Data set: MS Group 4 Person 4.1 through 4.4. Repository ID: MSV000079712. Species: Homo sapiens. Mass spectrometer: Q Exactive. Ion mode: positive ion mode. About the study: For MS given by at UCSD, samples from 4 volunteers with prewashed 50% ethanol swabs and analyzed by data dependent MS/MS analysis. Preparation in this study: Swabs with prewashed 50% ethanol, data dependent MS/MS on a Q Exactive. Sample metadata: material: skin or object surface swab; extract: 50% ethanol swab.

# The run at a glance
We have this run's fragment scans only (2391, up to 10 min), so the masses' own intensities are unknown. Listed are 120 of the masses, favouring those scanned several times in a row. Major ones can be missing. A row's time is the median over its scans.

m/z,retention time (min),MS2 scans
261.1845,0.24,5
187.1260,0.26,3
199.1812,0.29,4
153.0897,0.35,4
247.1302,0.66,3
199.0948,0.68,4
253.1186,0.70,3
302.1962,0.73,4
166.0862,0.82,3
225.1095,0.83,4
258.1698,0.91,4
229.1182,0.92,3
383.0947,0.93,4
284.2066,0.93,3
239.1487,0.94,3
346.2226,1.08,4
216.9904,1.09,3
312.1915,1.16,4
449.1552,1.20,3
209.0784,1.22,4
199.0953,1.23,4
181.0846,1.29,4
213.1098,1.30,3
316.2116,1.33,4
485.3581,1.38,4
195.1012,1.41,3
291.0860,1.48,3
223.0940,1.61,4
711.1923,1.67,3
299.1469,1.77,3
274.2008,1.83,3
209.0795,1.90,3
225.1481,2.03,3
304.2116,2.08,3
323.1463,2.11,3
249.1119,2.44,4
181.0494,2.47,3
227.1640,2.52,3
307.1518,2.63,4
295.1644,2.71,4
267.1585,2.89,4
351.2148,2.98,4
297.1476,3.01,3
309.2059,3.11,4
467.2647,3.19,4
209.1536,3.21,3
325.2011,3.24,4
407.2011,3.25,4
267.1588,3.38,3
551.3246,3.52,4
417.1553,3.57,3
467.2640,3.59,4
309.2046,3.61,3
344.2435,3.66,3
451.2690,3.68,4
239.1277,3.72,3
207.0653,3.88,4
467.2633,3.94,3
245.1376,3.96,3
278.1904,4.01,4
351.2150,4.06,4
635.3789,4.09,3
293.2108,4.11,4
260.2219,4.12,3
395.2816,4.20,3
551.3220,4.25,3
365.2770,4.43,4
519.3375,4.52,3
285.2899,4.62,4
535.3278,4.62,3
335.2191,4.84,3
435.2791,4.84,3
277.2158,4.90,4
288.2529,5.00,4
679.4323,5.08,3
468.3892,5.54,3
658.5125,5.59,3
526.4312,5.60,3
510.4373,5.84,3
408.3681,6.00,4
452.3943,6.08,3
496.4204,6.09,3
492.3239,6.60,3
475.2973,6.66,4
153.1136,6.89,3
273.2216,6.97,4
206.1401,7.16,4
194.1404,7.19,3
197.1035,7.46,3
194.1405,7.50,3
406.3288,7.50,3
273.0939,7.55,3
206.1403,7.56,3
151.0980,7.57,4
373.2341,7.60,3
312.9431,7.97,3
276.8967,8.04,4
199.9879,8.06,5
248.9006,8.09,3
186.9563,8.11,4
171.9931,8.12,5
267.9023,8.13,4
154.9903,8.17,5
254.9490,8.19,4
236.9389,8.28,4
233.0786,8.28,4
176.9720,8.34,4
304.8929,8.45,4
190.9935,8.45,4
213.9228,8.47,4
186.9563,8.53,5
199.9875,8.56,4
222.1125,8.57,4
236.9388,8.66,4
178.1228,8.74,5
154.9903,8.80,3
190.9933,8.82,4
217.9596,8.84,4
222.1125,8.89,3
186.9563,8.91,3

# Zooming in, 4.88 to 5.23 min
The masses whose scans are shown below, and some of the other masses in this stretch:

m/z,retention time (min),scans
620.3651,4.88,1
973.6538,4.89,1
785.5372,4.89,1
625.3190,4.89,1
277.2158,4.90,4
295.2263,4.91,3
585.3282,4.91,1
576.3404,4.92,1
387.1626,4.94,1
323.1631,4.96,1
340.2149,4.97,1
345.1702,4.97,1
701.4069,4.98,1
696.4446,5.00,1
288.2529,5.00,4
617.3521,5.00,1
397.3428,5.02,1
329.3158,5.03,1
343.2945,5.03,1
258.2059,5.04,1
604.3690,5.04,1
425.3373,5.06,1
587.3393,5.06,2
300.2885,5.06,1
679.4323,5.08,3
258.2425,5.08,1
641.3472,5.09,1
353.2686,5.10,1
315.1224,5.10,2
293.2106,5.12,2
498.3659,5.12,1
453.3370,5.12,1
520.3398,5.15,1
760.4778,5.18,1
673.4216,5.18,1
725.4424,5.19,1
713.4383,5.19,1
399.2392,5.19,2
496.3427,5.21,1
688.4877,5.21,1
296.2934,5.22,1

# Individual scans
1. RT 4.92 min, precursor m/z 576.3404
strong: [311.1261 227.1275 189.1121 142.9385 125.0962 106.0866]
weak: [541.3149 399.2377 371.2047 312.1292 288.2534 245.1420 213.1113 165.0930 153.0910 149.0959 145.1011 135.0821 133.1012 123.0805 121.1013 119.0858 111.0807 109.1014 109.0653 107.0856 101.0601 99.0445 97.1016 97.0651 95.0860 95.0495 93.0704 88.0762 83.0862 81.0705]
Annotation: Fragments with one fitting formula: 125.0962 C8H13O+, 123.0805 C8H11O+, 121.1013 C9H13+, 119.0858 C9H11+, 111.0807 C7H11O+, 109.1014 C8H13+, 107.0856 C8H11+, 106.0866 C4H12NO2+, 101.0601 C5H9O2+, 99.0445 C5H7O2+, 97.1016 C7H13+, 95.0860 C7H11+, 95.0495 C6H7O+, 93.0704 C7H9+, 88.0762 C4H10NO+, 83.0862 C6H11+, 81.0705 C6H9+. Ranked ion formulas (unconfirmed): C27H56KNO7P+ 0.15. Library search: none.

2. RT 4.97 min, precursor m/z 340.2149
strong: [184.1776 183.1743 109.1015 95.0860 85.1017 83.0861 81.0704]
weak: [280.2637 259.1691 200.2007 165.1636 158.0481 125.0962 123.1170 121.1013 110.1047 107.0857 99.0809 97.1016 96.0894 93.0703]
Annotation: Likely formula C15H30O5S ([M+NH4]+, ion C15H34NO5S+). Another ion of the same compound would help confirm this. (p = 0.91).
Peaks: 200.2007: C12H26NO+; 183.1743: C12H23O+; 165.1636: C12H21+; 123.1170: C9H15+; 121.1013: C9H13+; 109.1015: C8H13+; 107.0857: C8H11+; 97.1016: C7H13+; 95.0860: C7H11+; 93.0703: C7H9+; 85.1017: C6H13+; 83.0861: C6H11+; 81.0704: C6H9+

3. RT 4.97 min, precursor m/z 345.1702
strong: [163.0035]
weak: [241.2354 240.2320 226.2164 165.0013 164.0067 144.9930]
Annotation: Appears at about the same time as scan 2, and the two masses fit one molecule, C15H30O5S, as [M+NH4]+ there and [M+Na]+ here. So this ion is probably C15H30NaO5S+.
Ranked candidates for C15H30O5S [M+Na]+: 6% 1-dodecanoyloxypropane-1-sulfonic acid, CCCCCCCCCCCC(=O)OC(CC)S(=O)(=O)O; 4% 2-hydroxypropylsulfonyl dodecanoate, CCCCCCCCCCCC(=O)OS(=O)(=O)CC(C)O; 90% not listed
Peaks: 144.9930: C3H6NaO3S+

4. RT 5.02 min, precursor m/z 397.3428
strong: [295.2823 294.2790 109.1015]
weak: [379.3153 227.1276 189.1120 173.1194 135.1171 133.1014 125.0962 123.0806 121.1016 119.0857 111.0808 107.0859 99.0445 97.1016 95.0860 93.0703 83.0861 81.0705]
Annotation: Tentatively CCCCCCC=CCCCCCCCC(=O)NCCC[N+](C)(C)CC(=O)O or a related isomer (C23H45N2O3, [M]+). (p = 0.50).
Ranked candidates for C23H45N2O3 [M]+: 42% CCCCCCC=CCCCCCCCC(=O)NCCC[N+](C)(C)CC(=O)O; 58% not listed
Peaks: 294.2790: C19H36NO+; 125.0962: C8H13O+; 119.0857: C9H11+; 109.1015: C8H13+; 107.0859: C8H11+; 97.1016: C7H13+; 95.0860: C7H11+; 93.0703: C7H9+; 83.0861: C6H11+; 81.0705: C6H9+

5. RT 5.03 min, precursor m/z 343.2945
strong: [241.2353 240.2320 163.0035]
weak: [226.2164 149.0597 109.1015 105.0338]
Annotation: Ion formula C19H39N2O3+; adduct and structure open. (p = 1.00). Class: Carboxylic acids and derivatives.
Peaks: 240.2320: C15H30NO+; 226.2164: C14H28NO+; 149.0597: C9H9O2+; 105.0338: C7H5O+

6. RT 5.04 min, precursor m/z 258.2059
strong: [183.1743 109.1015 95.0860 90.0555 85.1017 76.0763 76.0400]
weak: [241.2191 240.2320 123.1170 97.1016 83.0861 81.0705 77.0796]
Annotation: [M+H]+ of C14H27NO3; probably N-Lauroylglycine, CCCCCCCCCCCC(=O)NCC(=O)O or a near isomer. (p = 0.80). Class: Carboxylic acids and derivatives.
Peaks: 183.1743: C12H23O+; 109.1015: C8H13+; 97.1016: C7H13+; 95.0860: C7H11+; 90.0555: C3H8NO2+; 85.1017: C6H13+; 83.0861: C6H11+; 81.0705: C6H9+; 76.0763: C3H10NO+; 76.0400: C2H6NO2+

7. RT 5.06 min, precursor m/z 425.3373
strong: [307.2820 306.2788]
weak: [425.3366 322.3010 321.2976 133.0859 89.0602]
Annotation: [M+H]+ of C24H44N2O4; probably CCCCCC=CCC=CCCCCCCCC(=O)NCCN(CCO)CC(=O)O or a near isomer. (p = 0.75). Class: Carboxylic acids and derivatives.
Peaks: 425.3366: C24H45N2O4+ precursor; 306.2788: C20H36NO+

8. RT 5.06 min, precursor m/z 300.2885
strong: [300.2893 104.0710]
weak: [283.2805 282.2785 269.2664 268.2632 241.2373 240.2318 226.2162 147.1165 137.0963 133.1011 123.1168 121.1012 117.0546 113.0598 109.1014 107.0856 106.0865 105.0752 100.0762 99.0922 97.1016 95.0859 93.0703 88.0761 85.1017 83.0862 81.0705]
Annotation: Ion formula C18H38NO2+; adduct and structure open. (p = 1.00).
Peaks: 300.2893: C18H38NO2+ precursor; 282.2785: C18H36NO+; 268.2632: C17H34NO+; 240.2318: C15H30NO+; 226.2162: C14H28NO+; 137.0963: C9H13O+; 133.1011: C10H13+; 123.1168: C9H15+; 121.1012: C9H13+; 109.1014: C8H13+; 107.0856: C8H11+; 106.0865: C4H12NO2+; 104.0710: C4H10NO2+; 97.1016: C7H13+; 95.0859: C7H11+; 93.0703: C7H9+; 88.0761: C4H10NO+; 85.1017: C6H13+; 83.0862: C6H11+; 81.0705: C6H9+

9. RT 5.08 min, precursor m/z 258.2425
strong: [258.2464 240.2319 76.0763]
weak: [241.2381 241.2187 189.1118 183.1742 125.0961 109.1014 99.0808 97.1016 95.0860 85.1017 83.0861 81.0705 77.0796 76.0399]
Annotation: Level 3: C15H31NO2 | [M+H]+ | Lauric isopropanolamide or isomer | CCCCCCCCCCCC(=O)NCC(C)O Chain, branch and double-bond positions are not determined. Belongs to Fatty Acyls.
Peaks: 240.2319: C15H30NO+; 183.1742: C12H23O+; 109.1014: C8H13+; 97.1016: C7H13+; 95.0860: C7H11+; 85.1017: C6H13+; 83.0861: C6H11+; 81.0705: C6H9+; 76.0763: C3H10NO+

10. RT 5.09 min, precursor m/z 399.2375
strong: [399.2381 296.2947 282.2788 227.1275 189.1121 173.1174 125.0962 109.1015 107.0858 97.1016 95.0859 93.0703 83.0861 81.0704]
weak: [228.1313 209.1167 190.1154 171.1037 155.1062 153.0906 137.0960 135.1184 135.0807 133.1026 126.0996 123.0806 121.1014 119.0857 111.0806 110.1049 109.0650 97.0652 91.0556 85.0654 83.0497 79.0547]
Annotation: Ion formula C21H35O7+; adduct and structure open. Possibly formed in the source. (p = 0.94).
Peaks: 399.2381: C21H35O7+ precursor; 227.1275: C12H19O4+; 209.1167: C12H17O3+; 189.1121: C9H17O4+; 173.1174: C9H17O3+; 155.1062: C9H15O2+; 153.0906: C9H13O2+; 137.0960: C9H13O+; 135.0807: C9H11O+; 125.0962: C8H13O+; 123.0806: C8H11O+; 121.1014: C9H13+; 119.0857: C9H11+; 111.0806: C7H11O+; 109.1015: C8H13+; 109.0650: C7H9O+; 107.0858: C8H11+; 97.1016: C7H13+; 97.0652: C6H9O+; 95.0859: C7H11+; 93.0703: C7H9+; 85.0654: C5H9O+; 83.0861: C6H11+; 83.0497: C5H7O+; 81.0704: C6H9+; 79.0547: C6H7+

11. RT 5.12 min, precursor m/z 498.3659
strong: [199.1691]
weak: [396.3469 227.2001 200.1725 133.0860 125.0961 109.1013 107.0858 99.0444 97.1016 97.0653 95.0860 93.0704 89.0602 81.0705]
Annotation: Fragments with one fitting formula: 133.0860 C6H13O3+, 99.0444 C5H7O2+, 95.0860 C7H11+, 89.0602 C4H9O2+. No formula scored well. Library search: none.

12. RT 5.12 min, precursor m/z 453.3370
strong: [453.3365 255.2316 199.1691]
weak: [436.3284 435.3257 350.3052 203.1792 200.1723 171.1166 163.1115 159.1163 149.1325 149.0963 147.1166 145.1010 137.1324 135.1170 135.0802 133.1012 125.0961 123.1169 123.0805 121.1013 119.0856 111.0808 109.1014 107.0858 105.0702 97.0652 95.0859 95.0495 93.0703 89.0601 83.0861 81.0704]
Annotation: Ion formula C30H45O3+; adduct and structure open. (p = 0.98).
Peaks: 453.3365: C30H45O3+ precursor; 435.3257: C30H43O2+; 255.2316: C16H31O2+; 199.1691: C12H23O2+; 147.1166: C11H15+; 145.1010: C11H13+; 133.1012: C10H13+; 125.0961: C8H13O+; 123.1169: C9H15+; 121.1013: C9H13+; 119.0856: C9H11+; 111.0808: C7H11O+; 109.1014: C8H13+; 107.0858: C8H11+; 105.0702: C8H9+; 95.0859: C7H11+; 93.0703: C7H9+; 83.0861: C6H11+; 81.0704: C6H9+

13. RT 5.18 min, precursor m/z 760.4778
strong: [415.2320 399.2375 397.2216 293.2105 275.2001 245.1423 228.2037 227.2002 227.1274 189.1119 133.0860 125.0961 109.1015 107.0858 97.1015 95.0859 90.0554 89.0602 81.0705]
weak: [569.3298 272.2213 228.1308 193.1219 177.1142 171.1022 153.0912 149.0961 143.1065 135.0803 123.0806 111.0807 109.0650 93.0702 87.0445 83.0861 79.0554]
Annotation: Fragments with one fitting formula: 171.1022 C9H15O3+, 149.0961 C10H13O+, 135.0803 C9H11O+, 133.0860 C6H13O3+, 125.0961 C8H13O+, 123.0806 C8H11O+, 111.0807 C7H11O+, 109.1015 C8H13+, 109.0650 C7H9O+, 107.0858 C8H11+, 97.1015 C7H13+, 95.0859 C7H11+, 93.0702 C7H9+, 90.0554 C3H8NO2+, 89.0602 C4H9O2+, 87.0445 C4H7O2+, 83.0861 C6H11+, 81.0705 C6H9+. No formula scored well. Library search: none.

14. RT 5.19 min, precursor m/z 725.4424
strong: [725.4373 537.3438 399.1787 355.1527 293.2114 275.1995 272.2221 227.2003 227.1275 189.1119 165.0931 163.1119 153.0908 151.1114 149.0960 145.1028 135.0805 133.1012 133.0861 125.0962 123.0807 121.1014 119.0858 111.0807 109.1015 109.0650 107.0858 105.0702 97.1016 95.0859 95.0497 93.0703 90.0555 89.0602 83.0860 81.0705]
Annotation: Fragments with one fitting formula: 163.1119 C11H15O+, 149.0960 C10H13O+, 135.0805 C9H11O+, 133.1012 C10H13+, 133.0861 C6H13O3+, 125.0962 C8H13O+, 123.0807 C8H11O+, 121.1014 C9H13+, 119.0858 C9H11+, 111.0807 C7H11O+, 109.1015 C8H13+, 109.0650 C7H9O+, 107.0858 C8H11+, 105.0702 C8H9+, 97.1016 C7H13+, 95.0859 C7H11+, 95.0497 C6H7O+, 93.0703 C7H9+, 90.0555 C3H8NO2+, 89.0602 C4H9O2+, 83.0860 C6H11+, 81.0705 C6H9+. No formula scored well. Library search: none.

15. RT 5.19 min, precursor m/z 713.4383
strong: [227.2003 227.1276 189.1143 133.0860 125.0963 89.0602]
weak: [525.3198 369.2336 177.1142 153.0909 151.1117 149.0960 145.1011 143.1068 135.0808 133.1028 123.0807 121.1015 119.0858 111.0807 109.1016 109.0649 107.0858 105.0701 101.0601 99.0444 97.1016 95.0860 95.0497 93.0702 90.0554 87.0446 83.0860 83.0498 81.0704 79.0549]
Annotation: Fragments with one fitting formula: 151.1117 C10H15O+, 145.1011 C11H13+, 143.1068 C8H15O2+, 135.0808 C9H11O+, 133.0860 C6H13O3+, 125.0963 C8H13O+, 123.0807 C8H11O+, 121.1015 C9H13+, 119.0858 C9H11+, 111.0807 C7H11O+, 109.1016 C8H13+, 109.0649 C7H9O+, 107.0858 C8H11+, 105.0701 C8H9+, 101.0601 C5H9O2+, 99.0444 C5H7O2+, 97.1016 C7H13+, 95.0860 C7H11+, 95.0497 C6H7O+, 93.0702 C7H9+, 90.0554 C3H8NO2+, 89.0602 C4H9O2+, 87.0446 C4H7O2+, 83.0860 C6H11+, 83.0498 C5H7O+, 81.0704 C6H9+, 79.0549 C6H7+. No formula scored well. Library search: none.

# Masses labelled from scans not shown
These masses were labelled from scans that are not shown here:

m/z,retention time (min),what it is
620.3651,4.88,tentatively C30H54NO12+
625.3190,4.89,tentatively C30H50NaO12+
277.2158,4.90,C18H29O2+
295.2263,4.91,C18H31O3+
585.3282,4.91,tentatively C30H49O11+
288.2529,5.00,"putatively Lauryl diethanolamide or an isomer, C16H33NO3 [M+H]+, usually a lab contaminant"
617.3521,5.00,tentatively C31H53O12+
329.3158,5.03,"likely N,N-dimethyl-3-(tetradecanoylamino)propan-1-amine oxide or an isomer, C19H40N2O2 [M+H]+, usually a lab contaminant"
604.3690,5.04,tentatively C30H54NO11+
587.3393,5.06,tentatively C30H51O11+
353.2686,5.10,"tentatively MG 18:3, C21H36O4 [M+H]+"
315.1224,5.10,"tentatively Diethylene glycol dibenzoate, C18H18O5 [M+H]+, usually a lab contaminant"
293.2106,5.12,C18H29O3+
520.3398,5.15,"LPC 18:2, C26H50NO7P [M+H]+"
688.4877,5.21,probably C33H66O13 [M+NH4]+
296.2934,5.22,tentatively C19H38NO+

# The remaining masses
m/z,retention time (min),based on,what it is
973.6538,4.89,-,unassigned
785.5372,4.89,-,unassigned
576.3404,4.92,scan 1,unassigned
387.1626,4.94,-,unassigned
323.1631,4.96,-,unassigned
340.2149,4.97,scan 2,probably C15H30O5S [M+NH4]+
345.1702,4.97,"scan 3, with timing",probably [M+Na]+ of the molecule that gives 340.2149 (C15H30O5S)
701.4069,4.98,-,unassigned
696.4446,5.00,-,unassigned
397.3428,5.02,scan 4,"tentatively CCCCCCC=CCCCCCCCC(=O)NCCC[N+](C)(C)CC(=O)O or an isomer, C23H45N2O3 [M]+, usually a lab contaminant"
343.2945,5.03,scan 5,C19H39N2O3+
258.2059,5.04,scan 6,"likely N-Lauroylglycine or an isomer, C14H27NO3 [M+H]+"
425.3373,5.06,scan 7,"likely CCCCCC=CCC=CCCCCCCCC(=O)NCCN(CCO)CC(=O)O or an isomer, C24H44N2O4 [M+H]+"
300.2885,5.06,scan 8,C18H38NO2+
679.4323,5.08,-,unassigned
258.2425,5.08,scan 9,"tentatively Lauric isopropanolamide or an isomer, C15H31NO2 [M+H]+"
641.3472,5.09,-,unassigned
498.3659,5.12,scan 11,unassigned
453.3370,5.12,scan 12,C30H45O3+
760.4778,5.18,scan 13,unassigned
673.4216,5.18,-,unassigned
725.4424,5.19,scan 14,unassigned
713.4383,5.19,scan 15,unassigned
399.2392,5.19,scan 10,C21H35O7+
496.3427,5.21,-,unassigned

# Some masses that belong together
- At 4.97 min, 2 masses probably come from one molecule, C15H30O5S: 340.2149 [M+NH4]+ and 345.1702 [M+Na]+.